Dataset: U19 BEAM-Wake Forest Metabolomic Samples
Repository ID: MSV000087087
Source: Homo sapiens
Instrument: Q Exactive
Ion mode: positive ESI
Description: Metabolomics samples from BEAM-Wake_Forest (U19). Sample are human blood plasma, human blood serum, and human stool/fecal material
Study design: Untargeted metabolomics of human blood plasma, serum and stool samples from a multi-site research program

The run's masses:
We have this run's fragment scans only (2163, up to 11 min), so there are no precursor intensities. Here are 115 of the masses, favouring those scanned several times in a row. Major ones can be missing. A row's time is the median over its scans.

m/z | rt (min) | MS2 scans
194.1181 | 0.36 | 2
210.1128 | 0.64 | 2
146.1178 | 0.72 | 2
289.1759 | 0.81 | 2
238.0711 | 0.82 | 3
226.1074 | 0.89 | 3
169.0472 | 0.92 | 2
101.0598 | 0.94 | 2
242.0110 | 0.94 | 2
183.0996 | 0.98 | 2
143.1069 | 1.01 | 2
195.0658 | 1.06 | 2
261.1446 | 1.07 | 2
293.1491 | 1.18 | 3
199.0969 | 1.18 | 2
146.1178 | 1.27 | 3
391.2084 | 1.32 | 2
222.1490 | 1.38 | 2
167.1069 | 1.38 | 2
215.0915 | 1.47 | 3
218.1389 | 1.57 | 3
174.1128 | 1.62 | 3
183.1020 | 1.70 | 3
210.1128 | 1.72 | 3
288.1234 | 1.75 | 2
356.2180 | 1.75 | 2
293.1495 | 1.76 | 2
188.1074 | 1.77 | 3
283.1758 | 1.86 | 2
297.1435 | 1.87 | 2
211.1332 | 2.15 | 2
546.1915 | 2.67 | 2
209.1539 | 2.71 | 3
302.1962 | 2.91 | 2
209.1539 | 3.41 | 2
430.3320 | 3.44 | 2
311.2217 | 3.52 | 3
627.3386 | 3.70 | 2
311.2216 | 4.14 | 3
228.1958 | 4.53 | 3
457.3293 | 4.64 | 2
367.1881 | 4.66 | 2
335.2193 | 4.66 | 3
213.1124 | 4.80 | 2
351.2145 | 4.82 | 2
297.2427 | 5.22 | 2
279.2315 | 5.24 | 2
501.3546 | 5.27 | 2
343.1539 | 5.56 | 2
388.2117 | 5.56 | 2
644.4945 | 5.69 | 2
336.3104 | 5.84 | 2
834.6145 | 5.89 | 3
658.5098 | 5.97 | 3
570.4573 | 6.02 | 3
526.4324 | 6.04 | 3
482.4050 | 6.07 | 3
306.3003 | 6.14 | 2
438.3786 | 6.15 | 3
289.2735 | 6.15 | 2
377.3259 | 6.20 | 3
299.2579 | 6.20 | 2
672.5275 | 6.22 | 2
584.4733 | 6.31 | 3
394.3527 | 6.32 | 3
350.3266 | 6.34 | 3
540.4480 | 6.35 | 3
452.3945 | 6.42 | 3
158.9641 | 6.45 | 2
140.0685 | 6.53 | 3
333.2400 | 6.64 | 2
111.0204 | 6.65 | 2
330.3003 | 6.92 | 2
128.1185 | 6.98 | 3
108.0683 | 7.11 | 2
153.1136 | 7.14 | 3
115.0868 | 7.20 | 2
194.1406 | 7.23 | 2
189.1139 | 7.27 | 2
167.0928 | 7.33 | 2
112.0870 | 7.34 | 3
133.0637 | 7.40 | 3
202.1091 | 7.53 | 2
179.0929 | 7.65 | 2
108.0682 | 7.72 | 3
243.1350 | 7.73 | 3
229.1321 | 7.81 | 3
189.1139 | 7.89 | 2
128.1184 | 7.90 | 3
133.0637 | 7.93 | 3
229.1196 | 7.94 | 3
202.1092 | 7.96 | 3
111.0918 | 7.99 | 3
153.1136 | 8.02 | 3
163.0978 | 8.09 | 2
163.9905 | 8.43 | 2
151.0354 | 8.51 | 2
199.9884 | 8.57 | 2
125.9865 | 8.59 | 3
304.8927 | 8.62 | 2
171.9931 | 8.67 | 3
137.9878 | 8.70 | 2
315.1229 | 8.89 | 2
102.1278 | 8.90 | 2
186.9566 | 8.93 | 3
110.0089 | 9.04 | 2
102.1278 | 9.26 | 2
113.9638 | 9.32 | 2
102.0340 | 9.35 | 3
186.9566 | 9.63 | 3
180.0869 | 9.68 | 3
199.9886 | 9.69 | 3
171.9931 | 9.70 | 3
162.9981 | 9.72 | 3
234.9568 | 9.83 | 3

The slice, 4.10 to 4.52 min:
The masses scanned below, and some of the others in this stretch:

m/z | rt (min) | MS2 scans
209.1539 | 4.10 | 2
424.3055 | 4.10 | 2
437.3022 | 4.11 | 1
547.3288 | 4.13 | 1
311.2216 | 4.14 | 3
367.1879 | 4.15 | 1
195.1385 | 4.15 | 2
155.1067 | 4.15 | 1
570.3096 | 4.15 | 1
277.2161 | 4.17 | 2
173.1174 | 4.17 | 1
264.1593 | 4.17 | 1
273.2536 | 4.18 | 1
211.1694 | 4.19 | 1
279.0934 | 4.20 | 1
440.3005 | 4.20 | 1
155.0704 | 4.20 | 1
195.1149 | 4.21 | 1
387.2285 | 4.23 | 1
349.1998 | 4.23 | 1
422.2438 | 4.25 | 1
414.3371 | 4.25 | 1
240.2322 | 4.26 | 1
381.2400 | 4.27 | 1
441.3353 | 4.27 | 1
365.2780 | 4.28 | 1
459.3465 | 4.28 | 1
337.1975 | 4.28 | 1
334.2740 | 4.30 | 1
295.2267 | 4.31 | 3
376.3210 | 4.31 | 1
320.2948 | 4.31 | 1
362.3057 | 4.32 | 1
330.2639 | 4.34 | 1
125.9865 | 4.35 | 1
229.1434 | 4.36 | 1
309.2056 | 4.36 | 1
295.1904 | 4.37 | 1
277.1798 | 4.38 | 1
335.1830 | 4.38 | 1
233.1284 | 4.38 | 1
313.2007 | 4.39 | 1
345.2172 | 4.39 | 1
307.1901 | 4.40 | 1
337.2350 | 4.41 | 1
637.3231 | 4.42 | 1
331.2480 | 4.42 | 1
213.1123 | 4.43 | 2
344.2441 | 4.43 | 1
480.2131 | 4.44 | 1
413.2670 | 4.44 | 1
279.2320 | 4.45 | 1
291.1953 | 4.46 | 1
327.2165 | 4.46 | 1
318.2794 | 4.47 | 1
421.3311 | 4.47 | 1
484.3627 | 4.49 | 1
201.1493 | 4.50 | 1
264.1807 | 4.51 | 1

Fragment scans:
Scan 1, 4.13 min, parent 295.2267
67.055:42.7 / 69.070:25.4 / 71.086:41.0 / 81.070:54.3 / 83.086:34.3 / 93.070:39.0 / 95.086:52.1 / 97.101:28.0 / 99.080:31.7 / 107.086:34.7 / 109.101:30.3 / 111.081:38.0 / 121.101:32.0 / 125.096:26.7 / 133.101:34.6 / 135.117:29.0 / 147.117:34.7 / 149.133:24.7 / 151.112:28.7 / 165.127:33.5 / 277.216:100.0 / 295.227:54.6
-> Ion formula C18H31O3+; adduct and structure open.
Annotated peaks:
  295.227: precursor
  277.216: C18H29O2+ loss of H2O
  165.127: C11H17O+ loss of C7H14O2
  151.112: C10H15O+ loss of C8H16O2
  149.133: C11H17+ loss of C7H14O3
  147.117: C11H15+ loss of C7H16O3
  135.117: C10H15+ loss of C8H16O3
  133.101: C10H13+ loss of C8H18O3
  125.096: C8H13O+ loss of C10H18O2
  121.101: C9H13+ loss of C9H18O3
  111.081: C7H11O+ loss of C11H20O2
  109.101: C8H13+ loss of C10H18O3
  107.086: C8H11+ loss of C10H20O3
  99.080: C6H11O+ loss of C12H20O2
  97.101: C7H13+ loss of C11H18O3
  95.086: C7H11+
  93.070: C7H9+
  83.086: C6H11+
  81.070: C6H9+
  71.086: C5H11+
  69.070: C5H9+
  67.055: C5H7+

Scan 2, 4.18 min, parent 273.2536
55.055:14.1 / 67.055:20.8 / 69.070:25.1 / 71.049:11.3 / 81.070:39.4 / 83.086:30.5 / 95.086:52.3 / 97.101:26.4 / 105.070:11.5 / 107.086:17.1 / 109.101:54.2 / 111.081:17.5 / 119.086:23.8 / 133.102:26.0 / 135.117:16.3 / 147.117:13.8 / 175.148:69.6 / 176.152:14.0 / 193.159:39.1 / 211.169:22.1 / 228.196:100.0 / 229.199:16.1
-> Tentative composition C15H33N2O2+. The call may need more than this one scan.
Annotated peaks:
  228.196: C13H26NO2+ loss of C2H7N
  147.117: C11H15+
  135.117: C10H15+
  133.102: C10H13+
  119.086: C9H11+
  111.081: C7H11O+
  109.101: C8H13+
  107.086: C8H11+
  105.070: C8H9+
  97.101: C7H13+ loss of C8H20N2O2
  95.086: C7H11+
  83.086: C6H11+ loss of C9H22N2O2
  81.070: C6H9+
  71.049: C4H7O+
  69.070: C5H9+
  67.055: C5H7+
  55.055: C4H7+

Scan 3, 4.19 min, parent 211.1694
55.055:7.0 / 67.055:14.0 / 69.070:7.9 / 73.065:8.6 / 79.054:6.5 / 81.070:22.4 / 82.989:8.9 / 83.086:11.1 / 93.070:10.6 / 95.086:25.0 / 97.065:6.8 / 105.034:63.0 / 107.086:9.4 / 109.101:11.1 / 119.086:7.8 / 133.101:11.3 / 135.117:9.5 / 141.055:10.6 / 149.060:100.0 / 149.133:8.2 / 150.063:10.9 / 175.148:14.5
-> Likely formula C13H22O2 ([M+H]+, ion C13H23O2+).

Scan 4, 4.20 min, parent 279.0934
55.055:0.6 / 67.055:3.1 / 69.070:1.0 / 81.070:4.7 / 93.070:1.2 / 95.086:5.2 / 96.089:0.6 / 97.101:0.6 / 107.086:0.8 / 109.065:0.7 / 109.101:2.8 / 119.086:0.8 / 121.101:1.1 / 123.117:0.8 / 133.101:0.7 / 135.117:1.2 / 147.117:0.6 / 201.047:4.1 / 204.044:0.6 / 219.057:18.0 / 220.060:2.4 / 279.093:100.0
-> Ion formula C18H16OP+; adduct and structure open.

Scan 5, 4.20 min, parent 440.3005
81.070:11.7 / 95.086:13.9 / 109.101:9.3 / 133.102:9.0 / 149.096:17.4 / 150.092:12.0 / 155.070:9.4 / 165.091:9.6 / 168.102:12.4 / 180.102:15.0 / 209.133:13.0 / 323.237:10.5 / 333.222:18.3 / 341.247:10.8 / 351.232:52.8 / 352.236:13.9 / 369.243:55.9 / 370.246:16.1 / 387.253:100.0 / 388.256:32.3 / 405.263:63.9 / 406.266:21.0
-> Likely formula C24H38O6 ([M+NH4]+, ion C24H42NO6+). Likely class: Steroids and steroid derivatives.
Annotated peaks:
  405.263: C24H37O5+ loss of H2O + NH3
  387.253: C24H35O4+ loss of 2 H2O + NH3
  369.243: C24H33O3+
  351.232: C24H31O2+
  341.247: C23H33O2+
  323.237: C23H31O+
  209.133: C16H17+
  180.102: C10H14NO2+
  168.102: C9H14NO2+
  165.091: C10H13O2+
  155.070: C8H11O3+
  150.092: C9H12NO+
  149.096: C10H13O+
  133.102: C10H13+
  109.101: C8H13+
  95.086: C7H11+
  81.070: C6H9+
Ranked candidates for C24H38O6 [M+NH4]+:
  CC(CCC(=O)O)C1CCC2C3C(O)C(=O)C4CC(O)CCC4(C)C3CC(O)C12C, p=0.08
  CC(CCC(=O)O)C1CCC2C3C(O)CC4CC(O)CCC4(C)C3C(O)C(=O)C12C, p=0.06
  other, p=0.86

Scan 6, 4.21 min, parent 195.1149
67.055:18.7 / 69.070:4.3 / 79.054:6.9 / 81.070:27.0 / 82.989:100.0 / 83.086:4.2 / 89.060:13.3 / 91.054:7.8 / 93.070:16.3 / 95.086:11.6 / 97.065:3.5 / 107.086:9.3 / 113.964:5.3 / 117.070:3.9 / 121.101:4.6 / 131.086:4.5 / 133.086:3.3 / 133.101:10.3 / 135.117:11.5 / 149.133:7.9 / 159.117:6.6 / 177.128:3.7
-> Tentative composition C8H20O3P+. The call may need more than this one scan.
Annotated peaks:
  107.086: C8H11+
  95.086: C7H11+
  93.070: C7H9+
  91.054: C7H7+
  83.086: C6H11+
  82.989: H4O3P+ loss of C8H16
  81.070: C6H9+
  79.054: C6H7+
  69.070: C5H9+
  67.055: C5H7+

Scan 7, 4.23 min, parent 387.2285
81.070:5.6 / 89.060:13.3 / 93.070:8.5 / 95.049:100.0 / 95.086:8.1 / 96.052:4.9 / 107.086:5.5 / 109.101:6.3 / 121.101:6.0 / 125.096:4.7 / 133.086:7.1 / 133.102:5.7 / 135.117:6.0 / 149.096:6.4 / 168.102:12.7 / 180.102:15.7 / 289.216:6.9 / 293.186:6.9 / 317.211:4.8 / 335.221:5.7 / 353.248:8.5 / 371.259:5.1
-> Small ions: 149.096 C10H13O+, 135.117 C10H15+, 133.102 C10H13+, 133.086 C6H13O3+, 121.101 C9H13+, 109.101 C8H13+, 107.086 C8H11+, 95.086 C7H11+, 95.049 C6H7O+, 93.070 C7H9+, 89.060 C4H9O2+, 81.070 C6H9+. Tentative formulas, best first: C22H31N2O4+, score 0.30. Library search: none.

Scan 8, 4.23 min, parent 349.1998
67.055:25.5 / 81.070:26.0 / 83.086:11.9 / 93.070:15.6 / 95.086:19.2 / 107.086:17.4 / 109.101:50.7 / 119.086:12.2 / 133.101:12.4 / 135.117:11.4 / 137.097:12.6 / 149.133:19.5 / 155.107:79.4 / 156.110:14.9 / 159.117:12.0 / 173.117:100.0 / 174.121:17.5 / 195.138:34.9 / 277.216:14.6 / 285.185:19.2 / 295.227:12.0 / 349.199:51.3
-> Tentative composition C18H30NaO5+.
Annotated peaks:
  349.199: precursor
  195.138: C12H19O2+ loss of C6H11NaO3
  173.117: C9H17O3+ loss of C9H13NaO2
  159.117: C12H15+
  155.107: C9H15O2+ loss of C9H15NaO3
  149.133: C11H17+
  137.097: C9H13O+
  135.117: C10H15+
  133.101: C10H13+
  119.086: C9H11+
  109.101: C8H13+
  107.086: C8H11+
  95.086: C7H11+
  93.070: C7H9+
  83.086: C6H11+
  81.070: C6H9+
  67.055: C5H7+

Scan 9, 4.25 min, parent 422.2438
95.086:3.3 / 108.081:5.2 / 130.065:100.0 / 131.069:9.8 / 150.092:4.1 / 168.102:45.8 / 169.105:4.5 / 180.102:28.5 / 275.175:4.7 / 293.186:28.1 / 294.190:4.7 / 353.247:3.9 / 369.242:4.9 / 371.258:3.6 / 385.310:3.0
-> Likely formula C25H31N3O3 ([M+H]+, ion C25H32N3O3+).
Annotated peaks:
  293.186: C16H25N2O3+ loss of C9H7N
  275.175: C16H23N2O2+ loss of C9H9NO
  180.102: C10H14NO2+
  168.102: C9H14NO2+
  150.092: C9H12NO+
  130.065: C9H8N+
  108.081: C7H10N+

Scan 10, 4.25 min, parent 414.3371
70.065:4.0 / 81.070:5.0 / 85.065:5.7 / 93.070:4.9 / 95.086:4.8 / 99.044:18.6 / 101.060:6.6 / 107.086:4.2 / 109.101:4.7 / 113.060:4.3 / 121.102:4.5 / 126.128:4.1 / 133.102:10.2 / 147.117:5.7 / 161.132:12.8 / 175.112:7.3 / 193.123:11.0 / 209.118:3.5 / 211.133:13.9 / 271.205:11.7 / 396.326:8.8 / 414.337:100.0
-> Likely formula C27H43NO2 ([M+H]+, ion C27H44NO2+). Likely class: Steroids and steroid derivatives.
Annotated peaks:
  414.337: precursor
  396.326: C27H42NO+ loss of H2O
  271.205: C19H27O+ loss of C8H17NO
  193.123: C12H17O2+
  175.112: C12H15O+
  161.132: C12H17+
  147.117: C11H15+
  133.102: C10H13+
  126.128: C8H16N+
  121.102: C9H13+
  113.060: C6H9O2+
  109.101: C8H13+
  107.086: C8H11+
  101.060: C5H9O2+
  99.044: C5H7O2+
  95.086: C7H11+
  93.070: C7H9+
  85.065: C5H9O+
  81.070: C6H9+
  70.065: C4H8N+
Ranked candidates for C27H43NO2 [M+H]+:
  Solasodine, CC1CCC2(NC1)OC1CC3C4CC=C5CC(O)CCC5(C)C4CCC3(C)C1C2C, p=0.15
  CC1CCC2(NC1)OC1CC3C4CCC5CCC=C(O)C5(C)C4CCC3(C)C1C2C, p=0.05
  other, p=0.80

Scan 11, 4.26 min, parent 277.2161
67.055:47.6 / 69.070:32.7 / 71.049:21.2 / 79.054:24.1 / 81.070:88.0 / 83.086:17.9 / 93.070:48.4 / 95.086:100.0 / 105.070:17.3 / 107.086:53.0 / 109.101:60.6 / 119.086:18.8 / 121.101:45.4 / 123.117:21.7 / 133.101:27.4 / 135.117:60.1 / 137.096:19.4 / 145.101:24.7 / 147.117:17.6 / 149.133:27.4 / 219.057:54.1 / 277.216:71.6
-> Ion formula C18H29O2+; adduct and structure open. Likely class: Fatty Acyls. May be an in-source fragment.
Annotated peaks:
  277.216: precursor
  149.133: C11H17+ loss of C7H12O2
  147.117: C11H15+ loss of C7H14O2
  145.101: C11H13+ loss of C7H16O2
  137.096: C9H13O+ loss of C9H16O
  135.117: C10H15+ loss of C8H14O2
  133.101: C10H13+ loss of C8H16O2
  123.117: C9H15+ loss of C9H14O2
  121.101: C9H13+ loss of C9H16O2
  119.086: C9H11+ loss of C9H18O2
  109.101: C8H13+ loss of C10H16O2
  107.086: C8H11+ loss of C10H18O2
  105.070: C8H9+ loss of C10H20O2
  95.086: C7H11+ loss of C11H18O2
  93.070: C7H9+ loss of C11H20O2
  83.086: C6H11+ loss of C12H18O2
  81.070: C6H9+ loss of C12H20O2
  79.054: C6H7+ loss of C12H22O2
  71.049: C4H7O+
  69.070: C5H9+
  67.055: C5H7+

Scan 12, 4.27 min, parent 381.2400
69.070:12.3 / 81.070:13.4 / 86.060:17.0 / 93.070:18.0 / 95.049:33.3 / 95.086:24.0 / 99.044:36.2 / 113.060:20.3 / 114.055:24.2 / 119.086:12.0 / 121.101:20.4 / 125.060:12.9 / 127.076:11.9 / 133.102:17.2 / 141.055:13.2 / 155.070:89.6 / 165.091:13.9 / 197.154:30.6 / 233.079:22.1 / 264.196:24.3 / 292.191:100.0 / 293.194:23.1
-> Small ions: 165.091 C10H13O2+, 155.070 C8H11O3+, 141.055 C7H9O3+, 133.102 C10H13+, 127.076 C7H11O2+, 125.060 C7H9O2+, 121.101 C9H13+, 119.086 C9H11+, 114.055 C5H8NO2+, 113.060 C6H9O2+, 99.044 C5H7O2+, 95.086 C7H11+, 95.049 C6H7O+, 93.070 C7H9+, 86.060 C4H8NO+, 81.070 C6H9+, 69.070 C5H9+. Formula: undetermined. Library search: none.

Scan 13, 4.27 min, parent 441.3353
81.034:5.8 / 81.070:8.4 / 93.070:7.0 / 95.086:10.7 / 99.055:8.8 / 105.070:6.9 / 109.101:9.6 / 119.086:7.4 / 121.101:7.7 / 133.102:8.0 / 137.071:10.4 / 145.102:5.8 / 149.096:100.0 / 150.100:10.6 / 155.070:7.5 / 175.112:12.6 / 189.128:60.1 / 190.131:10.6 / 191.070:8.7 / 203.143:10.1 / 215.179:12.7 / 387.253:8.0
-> Ion formula C29H45O3+; adduct and structure open. Likely class: Prenol lipids.
Annotated peaks:
  215.179: C16H23+
  203.143: C14H19O+
  191.070: C11H11O3+
  189.128: C13H17O+
  175.112: C12H15O+
  155.070: C8H11O3+
  149.096: C10H13O+
  145.102: C11H13+
  133.102: C10H13+
  121.101: C9H13+
  119.086: C9H11+
  109.101: C8H13+
  105.070: C8H9+
  95.086: C7H11+
  93.070: C7H9+
  81.070: C6H9+
  81.034: C5H5O+

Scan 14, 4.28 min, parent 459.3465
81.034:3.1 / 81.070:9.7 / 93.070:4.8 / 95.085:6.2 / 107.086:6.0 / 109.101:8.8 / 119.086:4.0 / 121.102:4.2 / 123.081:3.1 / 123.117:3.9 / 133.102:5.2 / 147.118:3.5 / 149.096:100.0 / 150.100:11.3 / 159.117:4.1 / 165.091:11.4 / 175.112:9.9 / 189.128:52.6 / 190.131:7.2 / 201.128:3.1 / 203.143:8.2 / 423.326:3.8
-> Likely formula C29H46O4 ([M+H]+, ion C29H47O4+).
Annotated peaks:
  203.143: C14H19O+
  189.128: C13H17O+
  175.112: C12H15O+
  165.091: C10H13O2+
  159.117: C12H15+
  149.096: C10H13O+
  133.102: C10H13+
  121.102: C9H13+
  109.101: C8H13+
  107.086: C8H11+
  95.085: C7H11+
  93.070: C7H9+
  81.070: C6H9+

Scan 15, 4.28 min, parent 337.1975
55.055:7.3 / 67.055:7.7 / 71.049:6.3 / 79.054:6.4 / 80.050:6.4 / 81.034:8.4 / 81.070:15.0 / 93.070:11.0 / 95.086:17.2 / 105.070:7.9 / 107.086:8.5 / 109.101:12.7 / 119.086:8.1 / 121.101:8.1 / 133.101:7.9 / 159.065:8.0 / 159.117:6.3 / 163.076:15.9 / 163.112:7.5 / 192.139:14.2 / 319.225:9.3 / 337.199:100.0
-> Tentative composition C17H30NaO5+. This ion alone may not settle the call.
Annotated peaks:
  337.199: precursor
  163.112: C11H15O+
  163.076: C10H11O2+
  159.117: C12H15+
  159.065: C7H11O4+ loss of C10H19NaO
  133.101: C10H13+
  121.101: C9H13+
  119.086: C9H11+
  109.101: C8H13+
  107.086: C8H11+
  105.070: C8H9+
  95.086: C7H11+
  93.070: C7H9+
  81.070: C6H9+
  81.034: C5H5O+
  79.054: C6H7+
  71.049: C4H7O+
  67.055: C5H7+
  55.055: C4H7+

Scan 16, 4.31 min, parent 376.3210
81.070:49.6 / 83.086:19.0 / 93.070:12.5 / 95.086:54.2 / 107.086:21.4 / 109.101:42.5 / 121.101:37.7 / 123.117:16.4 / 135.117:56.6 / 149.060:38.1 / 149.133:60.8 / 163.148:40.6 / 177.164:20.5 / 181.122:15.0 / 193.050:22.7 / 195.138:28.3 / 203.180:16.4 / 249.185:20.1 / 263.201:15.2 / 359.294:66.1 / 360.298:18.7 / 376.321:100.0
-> Tentative composition C24H42NO2+.
Annotated peaks:
  376.321: precursor
  359.294: C24H39O2+ loss of NH3
  263.201: C17H27O2+ loss of C7H15N
  249.185: C16H25O2+ loss of C8H17N
  203.180: C15H23+ loss of C9H19NO2
  195.138: C12H19O2+ loss of C12H23N
  181.122: C11H17O2+ loss of C13H25N
  177.164: C13H21+ loss of C11H21NO2
  163.148: C12H19+
  149.133: C11H17+
  149.060: C9H9O2+
  135.117: C10H15+
  123.117: C9H15+
  121.101: C9H13+
  109.101: C8H13+
  107.086: C8H11+
  95.086: C7H11+
  93.070: C7H9+
  83.086: C6H11+
  81.070: C6H9+

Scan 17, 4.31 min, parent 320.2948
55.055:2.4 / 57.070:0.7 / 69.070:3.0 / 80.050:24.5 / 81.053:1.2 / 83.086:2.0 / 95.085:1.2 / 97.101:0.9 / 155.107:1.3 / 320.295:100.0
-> Likely formula C21H38NO ([M]+, ion C21H38NO+). Likely class: Pyridines and derivatives.
Annotated peaks:
  320.295: precursor
  95.085: C7H11+
  83.086: C6H11+
  80.050: C5H6N+
  69.070: C5H9+
  55.055: C4H7+
Ranked candidates for C21H38NO [M]+:
  16-pyridin-1-ium-1-ylhexadecan-1-ol, OCCCCCCCCCCCCCCCC[n+]1ccccc1, p=0.16
  other, p=0.84

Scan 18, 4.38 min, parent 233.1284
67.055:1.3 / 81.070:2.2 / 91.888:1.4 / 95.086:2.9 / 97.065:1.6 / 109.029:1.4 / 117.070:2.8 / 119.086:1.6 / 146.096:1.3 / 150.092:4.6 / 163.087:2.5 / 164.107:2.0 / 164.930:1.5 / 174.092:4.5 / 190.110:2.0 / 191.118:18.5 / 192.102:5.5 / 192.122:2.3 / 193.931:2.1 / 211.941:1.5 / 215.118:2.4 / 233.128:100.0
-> Likely formula C13H16N2O2 ([M+H]+, ion C13H17N2O2+).
Annotated peaks:
  233.128: precursor
  215.118: C13H15N2O+ loss of H2O
  192.102: C11H14NO2+ loss of C2H3N
  191.118: C11H15N2O+ loss of C2H2O
  190.110: C11H14N2O+•
  174.092: C11H12NO+ loss of C2H5NO
  164.107: C10H14NO+ loss of C3H3NO
  163.087: C9H11N2O+ loss of C4H6O
  150.092: C9H12NO+ loss of C4H5NO
  146.096: C10H12N+ loss of C3H5NO2
  119.086: C9H11+ loss of C4H6N2O2
  117.070: C9H9+ loss of C4H8N2O2
  109.029: C6H5O2+ loss of C7H12N2
  97.065: C6H9O+ loss of C7H8N2O
  95.086: C7H11+ loss of C6H6N2O2
  81.070: C6H9+ loss of C7H8N2O2
  67.055: C5H7+ loss of C8H10N2O2

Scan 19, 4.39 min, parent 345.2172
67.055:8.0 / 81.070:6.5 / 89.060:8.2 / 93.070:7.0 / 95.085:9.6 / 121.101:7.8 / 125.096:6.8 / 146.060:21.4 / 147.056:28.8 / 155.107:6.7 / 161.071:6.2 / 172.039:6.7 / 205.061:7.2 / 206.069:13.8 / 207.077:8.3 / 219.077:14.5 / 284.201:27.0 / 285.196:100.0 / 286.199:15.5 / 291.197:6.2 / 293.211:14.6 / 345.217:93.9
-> Likely formula C20H28N2O3 ([M+H]+, ion C20H29N2O3+).
Annotated peaks:
  345.217: precursor
  291.197: C18H27O3+ loss of C2H2N2
  285.196: C18H25N2O+ loss of C2H4O2
  284.201: C19H26NO+ loss of CH3NO2
  219.077: C11H11N2O3+ loss of C9H18
  207.077: C10H11N2O3+ loss of C10H18
  206.069: C10H10N2O3+•
  205.061: C10H9N2O3+ loss of C10H20
  172.039: C10H6NO2+ loss of C10H23NO
  161.071: C9H9N2O+ loss of C11H20O2
  155.107: C9H15O2+ loss of C11H14N2O
  147.056: C8H7N2O+ loss of C12H22O2
  146.060: C9H8NO+ loss of C11H21NO2
  125.096: C8H13O+
  121.101: C9H13+
  95.085: C7H11+
  93.070: C7H9+
  81.070: C6H9+
  67.055: C5H7+

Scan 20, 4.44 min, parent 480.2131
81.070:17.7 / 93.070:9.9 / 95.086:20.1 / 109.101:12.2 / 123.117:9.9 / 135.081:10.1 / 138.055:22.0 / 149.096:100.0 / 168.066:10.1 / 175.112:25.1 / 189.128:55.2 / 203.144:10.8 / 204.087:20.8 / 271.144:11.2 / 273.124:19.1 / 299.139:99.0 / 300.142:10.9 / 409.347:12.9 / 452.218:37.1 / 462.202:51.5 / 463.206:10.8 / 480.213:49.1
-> Tentative composition C26H30N3O6+.
Annotated peaks:
  480.213: precursor
  462.202: C26H28N3O5+ loss of H2O
  452.218: C25H30N3O5+ loss of CO
  299.139: C17H19N2O3+ loss of C9H11NO3
  273.124: C15H17N2O3+
  271.144: C16H19N2O2+
  204.087: C8H14NO5+
  203.144: C14H19O+
  189.128: C13H17O+
  175.112: C12H15O+
  168.066: C8H10NO3+
  149.096: C10H13O+
  138.055: C7H8NO2+
  135.081: C9H11O+
  123.117: C9H15+
  109.101: C8H13+
  95.086: C7H11+
  93.070: C7H9+
  81.070: C6H9+
Ranked candidates for C26H29N3O6 [M+H]+:
  C=CC1=C(C)C(=Cc2[nH]c(Cc3[nH]c(C=O)c(C)c3CCC(=O)O)c(CCC(=O)O)c2C)NC1=O, p=0.05
  C=CC1=C(C)C(=O)NC1=Cc1[nH]c(Cc2[nH]c(C=O)c(C)c2CCC(=O)O)c(CCC(=O)O)c1C, p=0.05
  other, p=0.90

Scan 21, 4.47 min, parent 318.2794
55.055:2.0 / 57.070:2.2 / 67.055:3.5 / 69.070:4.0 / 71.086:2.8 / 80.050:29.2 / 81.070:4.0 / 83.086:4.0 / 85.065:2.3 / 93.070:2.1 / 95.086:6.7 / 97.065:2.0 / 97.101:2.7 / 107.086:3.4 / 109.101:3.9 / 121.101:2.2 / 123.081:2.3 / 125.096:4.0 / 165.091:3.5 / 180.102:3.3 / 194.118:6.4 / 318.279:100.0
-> Ion formula C21H36NO+; adduct and structure open.
Annotated peaks:
  318.279: precursor
  125.096: C8H13O+ loss of C13H23N
  123.081: C8H11O+ loss of C13H25N
  121.101: C9H13+ loss of C12H23NO
  109.101: C8H13+
  107.086: C8H11+
  97.101: C7H13+
  97.065: C6H9O+
  95.086: C7H11+
  93.070: C7H9+
  85.065: C5H9O+
  83.086: C6H11+
  81.070: C6H9+
  80.050: C5H6N+
  71.086: C5H11+
  69.070: C5H9+
  67.055: C5H7+
  57.070: C4H9+
  55.055: C4H7+
Ranked candidates for C21H36NO [M]+:
  16-pyridin-1-ium-1-ylhexadecanal, O=CCCCCCCCCCCCCCCC[n+]1ccccc1, p=0.06
  CC(=O)CCCCCCCCCCCCCC[n+]1ccccc1 (in silico), p=0.05
  other, p=0.89

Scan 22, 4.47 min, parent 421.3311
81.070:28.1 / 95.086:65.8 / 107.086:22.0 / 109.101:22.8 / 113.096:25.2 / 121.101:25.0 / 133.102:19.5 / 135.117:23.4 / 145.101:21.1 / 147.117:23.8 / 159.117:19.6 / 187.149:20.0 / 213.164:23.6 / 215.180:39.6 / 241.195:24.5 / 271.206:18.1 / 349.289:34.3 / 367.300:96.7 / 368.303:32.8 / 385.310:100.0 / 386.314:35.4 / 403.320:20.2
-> Ion formula C26H45O4+; adduct and structure open.
Annotated peaks:
  403.320: C26H43O3+ loss of H2O
  385.310: C26H41O2+ loss of 2 H2O
  367.300: C26H39O+ loss of 3 H2O
  349.289: C26H37+
  215.180: C16H23+
  213.164: C16H21+
  187.149: C14H19+
  159.117: C12H15+
  147.117: C11H15+
  145.101: C11H13+
  135.117: C10H15+
  133.102: C10H13+
  121.101: C9H13+
  113.096: C7H13O+
  109.101: C8H13+
  107.086: C8H11+
  95.086: C7H11+
  81.070: C6H9+

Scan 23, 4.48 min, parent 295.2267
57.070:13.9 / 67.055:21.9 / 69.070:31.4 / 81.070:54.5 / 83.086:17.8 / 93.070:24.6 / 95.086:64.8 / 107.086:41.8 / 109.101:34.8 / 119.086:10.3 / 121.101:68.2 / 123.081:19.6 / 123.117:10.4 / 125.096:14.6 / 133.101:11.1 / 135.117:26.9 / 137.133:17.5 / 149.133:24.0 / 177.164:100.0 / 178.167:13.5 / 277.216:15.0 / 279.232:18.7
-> Ion formula C18H31O3+; adduct and structure open.
Annotated peaks:
  277.216: C18H29O2+ loss of H2O
  177.164: C13H21+ loss of C5H10O3
  149.133: C11H17+ loss of C7H14O3
  137.133: C10H17+ loss of C8H14O3
  135.117: C10H15+ loss of C8H16O3
  133.101: C10H13+ loss of C8H18O3
  125.096: C8H13O+ loss of C10H18O2
  123.117: C9H15+ loss of C9H16O3
  123.081: C8H11O+ loss of C10H20O2
  121.101: C9H13+ loss of C9H18O3
  119.086: C9H11+ loss of C9H20O3
  109.101: C8H13+ loss of C10H18O3
  107.086: C8H11+ loss of C10H20O3
  95.086: C7H11+
  93.070: C7H9+
  83.086: C6H11+
  81.070: C6H9+
  69.070: C5H9+
  67.055: C5H7+
  57.070: C4H9+

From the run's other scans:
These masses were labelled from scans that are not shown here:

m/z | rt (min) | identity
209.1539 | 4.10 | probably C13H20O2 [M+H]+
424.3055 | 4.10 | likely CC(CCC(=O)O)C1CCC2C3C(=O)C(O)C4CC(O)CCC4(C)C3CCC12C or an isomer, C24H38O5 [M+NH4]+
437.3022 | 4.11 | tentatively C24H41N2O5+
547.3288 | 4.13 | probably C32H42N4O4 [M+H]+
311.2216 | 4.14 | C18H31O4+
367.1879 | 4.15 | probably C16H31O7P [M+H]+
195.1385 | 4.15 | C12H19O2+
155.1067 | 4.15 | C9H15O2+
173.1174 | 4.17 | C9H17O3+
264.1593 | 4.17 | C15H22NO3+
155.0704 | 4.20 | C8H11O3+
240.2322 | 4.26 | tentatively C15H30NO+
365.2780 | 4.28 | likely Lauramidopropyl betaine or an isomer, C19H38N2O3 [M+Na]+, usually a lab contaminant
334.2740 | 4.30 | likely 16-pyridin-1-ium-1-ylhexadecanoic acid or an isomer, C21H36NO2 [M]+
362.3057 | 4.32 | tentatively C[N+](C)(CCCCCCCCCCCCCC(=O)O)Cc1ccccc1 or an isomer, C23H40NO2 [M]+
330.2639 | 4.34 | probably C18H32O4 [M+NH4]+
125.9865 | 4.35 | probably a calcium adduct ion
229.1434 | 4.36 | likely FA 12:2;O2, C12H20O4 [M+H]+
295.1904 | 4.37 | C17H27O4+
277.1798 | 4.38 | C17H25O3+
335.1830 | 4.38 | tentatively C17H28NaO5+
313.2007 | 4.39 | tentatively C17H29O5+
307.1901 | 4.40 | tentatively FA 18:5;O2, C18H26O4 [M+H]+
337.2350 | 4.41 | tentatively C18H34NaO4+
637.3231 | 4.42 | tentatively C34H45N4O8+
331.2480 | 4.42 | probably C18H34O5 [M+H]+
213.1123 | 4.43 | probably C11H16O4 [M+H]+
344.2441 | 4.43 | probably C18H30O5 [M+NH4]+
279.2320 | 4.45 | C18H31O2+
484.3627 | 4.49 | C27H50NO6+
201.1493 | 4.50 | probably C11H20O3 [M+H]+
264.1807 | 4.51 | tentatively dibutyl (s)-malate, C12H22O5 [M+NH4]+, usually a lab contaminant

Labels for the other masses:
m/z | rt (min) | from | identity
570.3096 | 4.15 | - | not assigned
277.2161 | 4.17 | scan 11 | C18H29O2+
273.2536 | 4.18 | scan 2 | tentatively C15H33N2O2+
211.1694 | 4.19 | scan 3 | probably C13H22O2 [M+H]+
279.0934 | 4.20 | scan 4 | probably C18H16OP+
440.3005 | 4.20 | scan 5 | probably C24H38O6 [M+NH4]+
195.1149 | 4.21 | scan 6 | tentatively C8H20O3P+
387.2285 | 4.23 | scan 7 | not assigned
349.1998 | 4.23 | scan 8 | tentatively C18H30NaO5+
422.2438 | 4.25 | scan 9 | probably C25H31N3O3 [M+H]+
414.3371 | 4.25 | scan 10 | probably C27H43NO2 [M+H]+
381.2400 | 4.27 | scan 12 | not assigned
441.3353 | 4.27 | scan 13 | C29H45O3+
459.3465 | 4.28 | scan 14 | probably C29H46O4 [M+H]+
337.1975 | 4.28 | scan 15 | tentatively C17H30NaO5+
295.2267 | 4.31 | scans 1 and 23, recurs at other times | C18H31O3+ (perhaps background, or a peak's tail)
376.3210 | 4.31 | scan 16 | tentatively C24H42NO2+
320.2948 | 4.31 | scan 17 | probably C21H38NO [M]+
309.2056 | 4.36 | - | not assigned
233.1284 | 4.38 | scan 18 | probably C13H16N2O2 [M+H]+
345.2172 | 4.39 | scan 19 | probably C20H28N2O3 [M+H]+
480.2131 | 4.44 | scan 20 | tentatively C26H30N3O6+
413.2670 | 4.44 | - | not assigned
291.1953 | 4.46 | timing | probably [M+H-2H2O]+ of the molecule that gives 344.2441 (C18H30O5)
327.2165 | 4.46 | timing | probably [M+H]+ of the molecule that gives 344.2441 (C18H30O5)
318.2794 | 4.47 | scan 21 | C21H36NO+
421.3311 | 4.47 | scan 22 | C26H45O4+

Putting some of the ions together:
- At 4.43 min, 3 masses probably come from one molecule, C18H30O5: 344.2441 [M+NH4]+, 327.2165 [M+H]+ and 291.1953 [M+H-2H2O]+.